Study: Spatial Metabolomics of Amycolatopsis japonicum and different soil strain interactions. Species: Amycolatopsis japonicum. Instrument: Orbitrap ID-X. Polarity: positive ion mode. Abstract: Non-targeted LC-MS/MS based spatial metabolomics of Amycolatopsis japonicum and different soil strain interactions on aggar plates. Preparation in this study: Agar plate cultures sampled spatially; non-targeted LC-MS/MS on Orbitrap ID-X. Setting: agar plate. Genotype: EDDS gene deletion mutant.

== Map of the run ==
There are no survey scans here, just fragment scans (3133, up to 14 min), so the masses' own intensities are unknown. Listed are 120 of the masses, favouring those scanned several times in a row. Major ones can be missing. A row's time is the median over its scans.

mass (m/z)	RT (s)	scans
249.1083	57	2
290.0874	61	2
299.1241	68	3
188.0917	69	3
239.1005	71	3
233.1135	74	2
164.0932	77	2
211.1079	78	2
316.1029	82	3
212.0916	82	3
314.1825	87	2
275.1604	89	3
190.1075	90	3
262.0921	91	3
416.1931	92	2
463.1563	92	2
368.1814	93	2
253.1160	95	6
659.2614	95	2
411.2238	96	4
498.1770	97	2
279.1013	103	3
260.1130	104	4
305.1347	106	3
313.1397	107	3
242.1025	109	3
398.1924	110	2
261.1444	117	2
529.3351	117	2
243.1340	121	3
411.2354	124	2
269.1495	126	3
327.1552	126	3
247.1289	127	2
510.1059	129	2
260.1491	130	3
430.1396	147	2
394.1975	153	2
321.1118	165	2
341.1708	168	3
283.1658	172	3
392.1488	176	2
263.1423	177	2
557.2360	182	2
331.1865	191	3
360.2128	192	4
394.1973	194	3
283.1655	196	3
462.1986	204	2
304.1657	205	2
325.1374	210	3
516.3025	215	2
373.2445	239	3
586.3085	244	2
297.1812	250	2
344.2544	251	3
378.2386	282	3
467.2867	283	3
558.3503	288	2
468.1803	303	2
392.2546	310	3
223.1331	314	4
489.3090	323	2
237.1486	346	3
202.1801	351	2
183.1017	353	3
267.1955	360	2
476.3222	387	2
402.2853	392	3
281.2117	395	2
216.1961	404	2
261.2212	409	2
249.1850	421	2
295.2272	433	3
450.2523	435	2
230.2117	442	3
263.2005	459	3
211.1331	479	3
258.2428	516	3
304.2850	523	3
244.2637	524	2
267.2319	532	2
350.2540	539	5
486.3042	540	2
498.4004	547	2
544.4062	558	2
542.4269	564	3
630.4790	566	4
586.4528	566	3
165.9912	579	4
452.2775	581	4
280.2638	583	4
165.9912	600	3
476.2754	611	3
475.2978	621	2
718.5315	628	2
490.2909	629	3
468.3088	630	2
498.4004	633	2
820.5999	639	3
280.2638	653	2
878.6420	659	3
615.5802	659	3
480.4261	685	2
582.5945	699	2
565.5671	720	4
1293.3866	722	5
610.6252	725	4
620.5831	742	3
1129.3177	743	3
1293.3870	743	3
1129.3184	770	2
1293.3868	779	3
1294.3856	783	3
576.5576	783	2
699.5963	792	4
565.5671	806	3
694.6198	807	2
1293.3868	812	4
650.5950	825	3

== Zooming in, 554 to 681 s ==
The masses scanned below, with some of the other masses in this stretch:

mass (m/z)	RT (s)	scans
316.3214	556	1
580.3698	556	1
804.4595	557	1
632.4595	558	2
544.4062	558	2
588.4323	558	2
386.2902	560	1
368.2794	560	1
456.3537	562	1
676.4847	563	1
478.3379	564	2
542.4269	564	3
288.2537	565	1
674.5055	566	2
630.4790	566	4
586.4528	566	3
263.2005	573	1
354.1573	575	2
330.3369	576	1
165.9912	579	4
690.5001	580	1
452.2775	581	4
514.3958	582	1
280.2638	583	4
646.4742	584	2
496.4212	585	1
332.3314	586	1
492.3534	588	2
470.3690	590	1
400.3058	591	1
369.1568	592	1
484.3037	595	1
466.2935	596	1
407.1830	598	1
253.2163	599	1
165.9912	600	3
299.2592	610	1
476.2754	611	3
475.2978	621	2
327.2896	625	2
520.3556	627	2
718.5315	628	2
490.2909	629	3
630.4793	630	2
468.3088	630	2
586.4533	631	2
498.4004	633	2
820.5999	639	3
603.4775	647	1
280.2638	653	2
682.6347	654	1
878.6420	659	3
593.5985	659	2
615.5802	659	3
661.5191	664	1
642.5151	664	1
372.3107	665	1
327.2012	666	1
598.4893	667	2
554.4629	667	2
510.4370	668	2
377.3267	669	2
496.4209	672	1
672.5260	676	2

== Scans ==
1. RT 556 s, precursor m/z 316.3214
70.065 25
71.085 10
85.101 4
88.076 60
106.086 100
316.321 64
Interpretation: Composition C19H42NO2+; not identified further.
Peaks: 71.085 C5H11+; 316.321 C19H42NO2+ precursor

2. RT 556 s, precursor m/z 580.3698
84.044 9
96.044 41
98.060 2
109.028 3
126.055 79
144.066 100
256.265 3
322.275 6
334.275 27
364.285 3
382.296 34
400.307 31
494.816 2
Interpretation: C28H54NO11+; most likely C28H53NO11 as [M+H]+. No structure assigned.
Possible structures for C28H53NO11 [M+H]+ (probability): CCCCCCCCCCCCCCCC(=O)NC1C(OC2OC(CO)C(O)C(O)C2O)OC(CO)C(O)C1O (in silico): 9%; CCCCCCCCCCCCCCCC(=O)NC1C(O)OC(CO)C(OC2OC(CO)C(O)C(O)C2O)C1O (in silico): 7%; CCCCCCCCCCCCCCCC(=O)NC1C(OC2C(O)C(O)C(O)C(O)C2O)OC(CO)C(O)C1O (in silico): 3%; none of these: 81%
Peaks: 84.044 C4H6NO+; 96.044 C5H6NO+; 126.055 C6H8NO2+; 144.066 C6H10NO3+; 322.275 C20H36NO2+; 382.296 C22H40NO4+; 400.307 C22H42NO5+

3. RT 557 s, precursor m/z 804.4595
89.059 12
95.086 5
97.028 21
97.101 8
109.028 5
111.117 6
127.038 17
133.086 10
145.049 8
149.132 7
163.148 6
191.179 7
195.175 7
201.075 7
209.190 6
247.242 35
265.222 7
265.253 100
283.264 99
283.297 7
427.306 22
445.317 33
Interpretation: C36H70NO18+; most likely C36H66O18 as [M+NH4]+. No structure assigned.
Peaks: 89.059 C4H9O2+; 95.086 C7H11+; 97.028 C5H5O2+; 97.101 C7H13+; 109.028 C6H5O2+; 111.117 C8H15+; 127.038 C6H7O3+; 133.086 C6H13O3+; 145.049 C6H9O4+; 149.132 C11H17+; 163.148 C12H19+; 191.179 C14H23+; 195.175 C13H23O+; 201.075 C9H13O5+; 209.190 C14H25O+; 247.242 C18H31+; 265.253 C18H33O+; 283.264 C18H35O2+; 427.306 C24H43O6+; 445.317 C24H45O7+

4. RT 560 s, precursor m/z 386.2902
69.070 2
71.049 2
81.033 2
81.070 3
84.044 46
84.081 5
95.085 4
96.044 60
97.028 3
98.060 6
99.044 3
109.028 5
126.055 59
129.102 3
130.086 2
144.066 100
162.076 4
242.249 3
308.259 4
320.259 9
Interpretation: Composition C21H40NO5+; not identified further.
Peaks: 84.044 C4H6NO+; 84.081 C5H10N+; 96.044 C5H6NO+; 98.060 C5H8NO+; 109.028 C6H5O2+; 126.055 C6H8NO2+; 144.066 C6H10NO3+; 320.259 C20H34NO2+

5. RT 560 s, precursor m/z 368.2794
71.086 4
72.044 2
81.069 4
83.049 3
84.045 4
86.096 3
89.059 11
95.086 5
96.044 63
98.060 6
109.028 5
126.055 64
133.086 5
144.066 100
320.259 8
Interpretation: Composition C21H38NO4+; not identified further.
Peaks: 81.069 C6H9+; 84.045 C4H6NO+; 95.086 C7H11+; 96.044 C5H6NO+; 98.060 C5H8NO+; 109.028 C6H5O2+; 126.055 C6H8NO2+; 144.066 C6H10NO3+; 320.259 C20H34NO2+

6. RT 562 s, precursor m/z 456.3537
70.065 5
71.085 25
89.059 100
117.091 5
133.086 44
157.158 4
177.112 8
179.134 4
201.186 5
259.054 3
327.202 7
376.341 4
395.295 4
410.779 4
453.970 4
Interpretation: C22H50NO8+; most likely C22H46O8 as [M+NH4]+. No structure assigned.
Possible structures for C22H46O8 [M+NH4]+ (probability): CCCCCCCCOCCOCCOCCOCCOCCOCCOCCO: 47%; CCCCC(CC)COCCOCCOCCOCCOCCOCCOCCO: 9%; none of these: 44%
Peaks: 71.085 C5H11+; 89.059 C4H9O2+; 117.091 C6H13O2+; 133.086 C6H13O3+; 177.112 C8H17O4+; 327.202 C14H31O8+; 376.341 C21H46NO4+

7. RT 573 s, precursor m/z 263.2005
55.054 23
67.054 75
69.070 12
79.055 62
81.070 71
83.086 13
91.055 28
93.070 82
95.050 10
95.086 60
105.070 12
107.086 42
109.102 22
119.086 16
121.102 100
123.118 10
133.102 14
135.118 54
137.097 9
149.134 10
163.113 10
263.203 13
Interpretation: Tentatively the lipid FA 17:3;O (C17H28O3, [M+H-H2O]+).
Peaks: 55.054 C4H7+; 67.054 C5H7+; 69.070 C5H9+; 79.055 C6H7+; 81.070 C6H9+; 83.086 C6H11+; 91.055 C7H7+; 93.070 C7H9+; 95.050 C6H7O+; 95.086 C7H11+; 105.070 C8H9+; 107.086 C8H11+; 109.102 C8H13+; 119.086 C9H11+; 121.102 C9H13+; 123.118 C9H15+; 133.102 C10H13+; 135.118 C10H15+; 137.097 C9H13O+; 263.203 C17H27O2+ precursor

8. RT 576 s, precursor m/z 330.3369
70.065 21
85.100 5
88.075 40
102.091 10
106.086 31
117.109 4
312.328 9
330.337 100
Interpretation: Composition C20H44NO2+; not identified further.
Peaks: 85.100 C6H13+; 330.337 C20H44NO2+ precursor

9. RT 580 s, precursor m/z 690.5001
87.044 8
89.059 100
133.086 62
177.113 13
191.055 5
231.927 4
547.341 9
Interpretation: C33H72NO13+; most likely C33H68O13 as [M+NH4]+. No structure assigned.
Possible structures for C33H68O13 [M+NH4]+ (probability): CCCCCCCCCOCCOCCOCCOCCOCCOCCOCCOCCOCCOCCOCCOCCO: 53%; none of these: 47%
Peaks: 87.044 C4H7O2+; 89.059 C4H9O2+; 133.086 C6H13O3+; 177.113 C8H17O4+; 191.055 C7H11O6+

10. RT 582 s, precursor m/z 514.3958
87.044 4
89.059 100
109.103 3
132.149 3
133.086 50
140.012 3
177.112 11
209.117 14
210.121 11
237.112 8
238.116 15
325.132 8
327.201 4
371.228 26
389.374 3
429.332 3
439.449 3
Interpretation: C25H56NO9+; most likely C25H52O9 as [M+NH4]+. No structure assigned.
Possible structures for C25H52O9 [M+NH4]+ (probability): CCCCCCCCCOCCOCCOCCOCCOCCOCCOCCOCCO: 10%; CCCCCCCC(C)OCCOCCOCCOCCOCCOCCOCCOCCO (in silico): 7%; none of these: 83%
Peaks: 87.044 C4H7O2+; 89.059 C4H9O2+; 133.086 C6H13O3+; 177.112 C8H17O4+; 209.117 C12H17O3+; 237.112 C13H17O4+; 327.201 C14H31O8+; 371.228 C16H35O9+

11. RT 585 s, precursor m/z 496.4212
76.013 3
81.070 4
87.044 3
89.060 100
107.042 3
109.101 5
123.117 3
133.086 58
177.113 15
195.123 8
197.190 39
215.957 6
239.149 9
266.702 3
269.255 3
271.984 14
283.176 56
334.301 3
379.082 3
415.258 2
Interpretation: C26H58NO7+; most likely C26H54O7 as [M+NH4]+. No structure assigned. Likely class: Organooxygen compounds.
Peaks: 109.101 C8H13+; 195.123 C8H19O5+; 197.190 C13H25O+; 239.149 C10H23O6+; 283.176 C12H27O7+

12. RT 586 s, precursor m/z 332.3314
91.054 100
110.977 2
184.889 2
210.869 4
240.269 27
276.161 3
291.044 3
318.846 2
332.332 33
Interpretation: Benzyl-dimethyl-tetradecylammonium, CCCCCCCCCCCCCC[N+](C)(C)Cc1ccccc1 or a close isomer (C23H42N, [M]+). Likely class: Benzene and substituted derivatives.
Peaks: 91.054 C7H7+; 240.269 C16H34N+; 332.332 C23H42N+ precursor

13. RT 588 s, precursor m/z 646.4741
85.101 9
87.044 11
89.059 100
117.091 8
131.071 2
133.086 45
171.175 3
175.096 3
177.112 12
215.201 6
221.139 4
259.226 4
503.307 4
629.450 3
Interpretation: Level 3: related to the [M+NH4]+ ion of Polidocanol, CCCCCCCCCCCCOCCOCCOCCOCCOCCOCCOCCOCCOCCO, with +CH2O2 (+46.0055 Da). That gives C31H64O12 ([M+NH4]+). The formula is firmer than the structure.
Peaks: 85.101 C6H13+; 87.044 C4H7O2+; 89.059 C4H9O2+; 117.091 C6H13O2+; 131.071 C6H11O3+; 133.086 C6H13O3+; 175.096 C8H15O4+; 177.112 C8H17O4+; 215.201 C13H27O2+; 221.139 C10H21O5+; 259.226 C15H31O3+

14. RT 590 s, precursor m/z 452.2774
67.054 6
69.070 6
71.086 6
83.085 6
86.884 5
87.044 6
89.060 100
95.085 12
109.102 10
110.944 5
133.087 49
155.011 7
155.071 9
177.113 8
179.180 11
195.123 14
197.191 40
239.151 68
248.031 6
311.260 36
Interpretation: Probably LPE 16:1, C21H42NO7P, as [M+H]+.
Peaks: 67.054 C5H7+; 69.070 C5H9+; 71.086 C5H11+; 83.085 C6H11+; 87.044 C4H7O2+; 89.060 C4H9O2+; 95.085 C7H11+; 133.087 C6H13O3+; 155.011 C3H8O5P+; 177.113 C8H17O4+; 179.180 C13H23+; 239.151 C13H21NO3+•

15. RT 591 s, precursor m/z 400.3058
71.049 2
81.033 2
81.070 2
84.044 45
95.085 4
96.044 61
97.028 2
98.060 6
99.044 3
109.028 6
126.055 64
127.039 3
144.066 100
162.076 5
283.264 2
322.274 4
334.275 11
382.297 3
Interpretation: Composition C22H42NO5+; not identified further.
Peaks: 84.044 C4H6NO+; 96.044 C5H6NO+; 98.060 C5H8NO+; 109.028 C6H5O2+; 126.055 C6H8NO2+; 144.066 C6H10NO3+; 162.076 C6H12NO4+; 322.274 C20H36NO2+

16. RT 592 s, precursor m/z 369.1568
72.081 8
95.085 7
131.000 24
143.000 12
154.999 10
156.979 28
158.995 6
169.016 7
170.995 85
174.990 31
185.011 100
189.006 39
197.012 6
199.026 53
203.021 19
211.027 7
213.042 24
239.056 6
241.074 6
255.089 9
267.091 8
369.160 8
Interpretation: Likely metal adduct ion.

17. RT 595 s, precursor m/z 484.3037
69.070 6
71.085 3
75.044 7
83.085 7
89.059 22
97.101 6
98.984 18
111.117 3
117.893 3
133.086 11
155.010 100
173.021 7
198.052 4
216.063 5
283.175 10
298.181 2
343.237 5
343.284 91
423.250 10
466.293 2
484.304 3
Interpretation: Composition C22H47NO8P+; not identified further.
Peaks: 69.070 C5H9+; 75.044 C3H7O2+; 83.085 C6H11+; 89.059 C4H9O2+; 97.101 C7H13+; 98.984 H4O4P+; 133.086 C6H13O3+; 155.010 C3H8O5P+; 173.021 C3H10O6P+; 198.052 C5H13NO5P+; 216.063 C5H15NO6P+; 343.284 C20H39O4+; 423.250 C20H40O7P+; 484.304 C22H47NO8P+ precursor

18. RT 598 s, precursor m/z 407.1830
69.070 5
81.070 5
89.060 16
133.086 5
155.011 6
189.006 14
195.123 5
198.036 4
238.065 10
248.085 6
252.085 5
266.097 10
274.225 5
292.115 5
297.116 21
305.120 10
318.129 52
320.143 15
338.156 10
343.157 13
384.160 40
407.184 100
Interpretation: Low-mass fragments fit 133.086 C6H13O3+, 89.060 C4H9O2+, 81.070 C6H9+, 69.070 C5H9+. Commonly read as 89.060 (polyethylene glycol unit), though other structures fit.

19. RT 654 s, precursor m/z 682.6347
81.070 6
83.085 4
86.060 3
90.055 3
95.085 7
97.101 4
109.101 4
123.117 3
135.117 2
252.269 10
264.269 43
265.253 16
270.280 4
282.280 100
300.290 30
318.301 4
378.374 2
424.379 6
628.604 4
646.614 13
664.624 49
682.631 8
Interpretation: Tentatively the lipid Cer 42:1;O4 (C42H83NO5, [M+H]+).
Peaks: 81.070 C6H9+; 95.085 C7H11+; 109.101 C8H13+; 252.269 C17H34N+; 264.269 C18H34N+; 265.253 C18H33O+; 282.280 C18H36NO+; 300.290 C18H38NO2+; 424.379 C26H50NO3+; 646.614 C42H80NO3+; 664.624 C42H82NO4+; 682.631 C42H84NO5+ precursor

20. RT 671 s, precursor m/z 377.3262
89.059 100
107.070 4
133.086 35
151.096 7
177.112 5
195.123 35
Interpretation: C21H45O5+; most likely C21H44O5 as [M+H]+. No structure assigned.
Possible structures for C21H44O5 [M+H]+ (probability): 2-[2-[2-(2-tridecoxyethoxy)ethoxy]ethoxy]ethanol, CCCCCCCCCCCCCOCCOCCOCCOCCO: 46%; 2-[2-[2-[2-(11-methyldodecoxy)ethoxy]ethoxy]ethoxy]ethanol, CC(C)CCCCCCCCCCOCCOCCOCCOCCO: 3%; none of these: 51%
Peaks: 151.096 C6H15O4+; 195.123 C8H19O5+

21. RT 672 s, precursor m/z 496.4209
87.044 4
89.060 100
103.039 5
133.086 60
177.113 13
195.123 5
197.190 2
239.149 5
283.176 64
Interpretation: C26H58NO7+; most likely C26H54O7 as [M+NH4]+. No structure assigned.
Peaks: 87.044 C4H7O2+; 103.039 C4H7O3+; 195.123 C8H19O5+; 239.149 C10H23O6+; 283.176 C12H27O7+

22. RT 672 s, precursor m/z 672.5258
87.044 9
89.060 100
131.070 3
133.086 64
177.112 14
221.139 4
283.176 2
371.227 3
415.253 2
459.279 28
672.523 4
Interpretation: C34H74NO11+; most likely C34H70O11 as [M+NH4]+. No structure assigned. Likely class: Organooxygen compounds.
Possible structures for C34H70O11 [M+NH4]+ (probability): CCCCCCCCCCCCCCOCCOCCOCCOCCOCCOCCOCCOCCOCCOCCO: 28%; CCCCCCCCCCCCC(C)OCCOCCOCCOCCOCCOCCOCCOCCOCCOCCO (in silico): 5%; none of these: 67%
Peaks: 87.044 C4H7O2+; 89.060 C4H9O2+; 133.086 C6H13O3+; 177.112 C8H17O4+; 459.279 C20H43O11+; 672.523 C34H74NO11+ precursor

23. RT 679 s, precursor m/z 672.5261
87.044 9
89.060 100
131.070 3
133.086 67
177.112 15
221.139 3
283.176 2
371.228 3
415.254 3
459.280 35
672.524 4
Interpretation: C34H74NO11+; most likely C34H70O11 as [M+NH4]+. No structure assigned. Likely class: Organooxygen compounds.
Possible structures for C34H70O11 [M+NH4]+ (probability): CCCCCCCCCCCCCCOCCOCCOCCOCCOCCOCCOCCOCCOCCOCCO: 28%; CCCCCCCCCCCCC(C)OCCOCCOCCOCCOCCOCCOCCOCCOCCOCCO (in silico): 5%; none of these: 67%
Peaks: 87.044 C4H7O2+; 89.060 C4H9O2+; 133.086 C6H13O3+; 177.112 C8H17O4+; 459.280 C20H43O11+; 672.524 C34H74NO11+ precursor

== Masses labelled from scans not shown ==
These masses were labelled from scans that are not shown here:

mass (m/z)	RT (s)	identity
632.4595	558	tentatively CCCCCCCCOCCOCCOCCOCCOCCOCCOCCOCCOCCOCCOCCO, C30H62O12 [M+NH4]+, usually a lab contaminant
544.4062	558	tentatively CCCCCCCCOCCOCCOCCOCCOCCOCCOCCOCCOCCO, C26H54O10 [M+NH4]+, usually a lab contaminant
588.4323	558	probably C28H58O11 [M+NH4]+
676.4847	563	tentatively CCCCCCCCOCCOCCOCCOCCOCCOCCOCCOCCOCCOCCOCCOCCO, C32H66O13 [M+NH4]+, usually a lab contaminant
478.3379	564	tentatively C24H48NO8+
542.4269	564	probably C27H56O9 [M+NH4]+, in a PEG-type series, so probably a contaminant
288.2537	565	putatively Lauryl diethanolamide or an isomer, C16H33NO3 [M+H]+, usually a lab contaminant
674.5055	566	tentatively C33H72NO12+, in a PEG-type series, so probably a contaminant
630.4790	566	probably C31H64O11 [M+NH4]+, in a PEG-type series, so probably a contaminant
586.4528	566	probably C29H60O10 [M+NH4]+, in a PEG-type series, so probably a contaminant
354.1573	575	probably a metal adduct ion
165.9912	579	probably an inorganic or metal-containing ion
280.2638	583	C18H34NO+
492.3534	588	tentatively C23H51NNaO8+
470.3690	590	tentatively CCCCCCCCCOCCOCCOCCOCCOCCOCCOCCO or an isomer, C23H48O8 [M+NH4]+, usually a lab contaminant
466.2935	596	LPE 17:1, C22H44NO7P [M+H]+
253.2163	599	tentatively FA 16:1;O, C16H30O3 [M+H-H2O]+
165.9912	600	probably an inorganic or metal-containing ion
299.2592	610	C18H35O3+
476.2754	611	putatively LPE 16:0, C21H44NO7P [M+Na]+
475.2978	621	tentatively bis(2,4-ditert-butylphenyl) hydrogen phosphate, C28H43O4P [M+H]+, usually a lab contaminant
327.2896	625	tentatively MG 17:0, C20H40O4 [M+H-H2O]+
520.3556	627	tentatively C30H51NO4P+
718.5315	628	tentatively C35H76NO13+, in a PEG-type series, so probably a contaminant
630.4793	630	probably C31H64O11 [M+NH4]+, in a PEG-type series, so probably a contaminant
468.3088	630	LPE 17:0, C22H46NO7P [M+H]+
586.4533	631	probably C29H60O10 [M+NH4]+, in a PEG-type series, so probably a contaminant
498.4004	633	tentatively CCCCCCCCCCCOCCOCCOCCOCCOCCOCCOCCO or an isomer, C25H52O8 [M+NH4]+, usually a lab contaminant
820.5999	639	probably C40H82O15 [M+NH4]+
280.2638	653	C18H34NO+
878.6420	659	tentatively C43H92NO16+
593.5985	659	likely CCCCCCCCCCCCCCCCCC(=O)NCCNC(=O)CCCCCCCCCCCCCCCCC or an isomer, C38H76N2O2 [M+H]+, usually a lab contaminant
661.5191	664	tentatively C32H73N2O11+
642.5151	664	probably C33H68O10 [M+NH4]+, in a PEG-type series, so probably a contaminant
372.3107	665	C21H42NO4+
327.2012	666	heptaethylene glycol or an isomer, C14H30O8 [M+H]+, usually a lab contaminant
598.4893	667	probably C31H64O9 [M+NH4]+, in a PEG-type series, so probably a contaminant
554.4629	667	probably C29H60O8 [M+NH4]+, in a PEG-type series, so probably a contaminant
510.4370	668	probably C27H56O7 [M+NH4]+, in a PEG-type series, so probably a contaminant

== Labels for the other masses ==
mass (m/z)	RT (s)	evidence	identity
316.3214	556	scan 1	C19H42NO2+
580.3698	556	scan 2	probably C28H53NO11 [M+H]+
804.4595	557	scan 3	probably C36H66O18 [M+NH4]+
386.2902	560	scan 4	C21H40NO5+
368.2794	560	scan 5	C21H38NO4+
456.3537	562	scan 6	probably C22H46O8 [M+NH4]+
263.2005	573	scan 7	tentatively FA 17:3;O, C17H28O3 [M+H-H2O]+
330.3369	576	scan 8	C20H44NO2+
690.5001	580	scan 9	probably C33H68O13 [M+NH4]+
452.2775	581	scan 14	likely LPE 16:1, C21H42NO7P [M+H]+
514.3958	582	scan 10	probably C25H52O9 [M+NH4]+
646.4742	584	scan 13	probably C31H64O12 [M+NH4]+
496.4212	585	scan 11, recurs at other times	probably C26H54O7 [M+NH4]+ (perhaps background, or a peak's tail)
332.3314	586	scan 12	Benzyl-dimethyl-tetradecylammonium or an isomer, C23H42N [M]+, usually a lab contaminant
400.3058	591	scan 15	C22H42NO5+
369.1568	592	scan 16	probably a metal adduct ion
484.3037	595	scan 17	C22H47NO8P+
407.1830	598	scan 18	no label
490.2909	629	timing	probably [M+Na]+ of the molecule that gives 468.3088 (LPE 17:0)
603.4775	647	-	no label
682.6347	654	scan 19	tentatively Cer 42:1;O4, C42H83NO5 [M+H]+
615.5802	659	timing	probably [M+Na]+ of the molecule that gives 593.5985 (C38H76N2O2), usually a lab contaminant
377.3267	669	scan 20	probably C21H44O5 [M+H]+
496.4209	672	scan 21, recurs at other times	probably C26H54O7 [M+NH4]+ (perhaps background, or a peak's tail)
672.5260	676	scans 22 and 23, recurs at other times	probably C34H70O11 [M+NH4]+ (perhaps background, or a peak's tail)

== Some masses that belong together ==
- At 630 s, 2 masses probably come from one molecule, LPE 17:0 (C22H46NO7P): 468.3088 [M+H]+ and 490.2909 [M+Na]+.
- At 659 s, 2 masses probably come from one molecule, likely CCCCCCCCCCCCCCCCCC(=O)NCCNC(=O)CCCCCCCCCCCCCCCCC or an isomer (C38H76N2O2), usually a lab contaminant: 593.5985 [M+H]+ and 615.5802 [M+Na]+.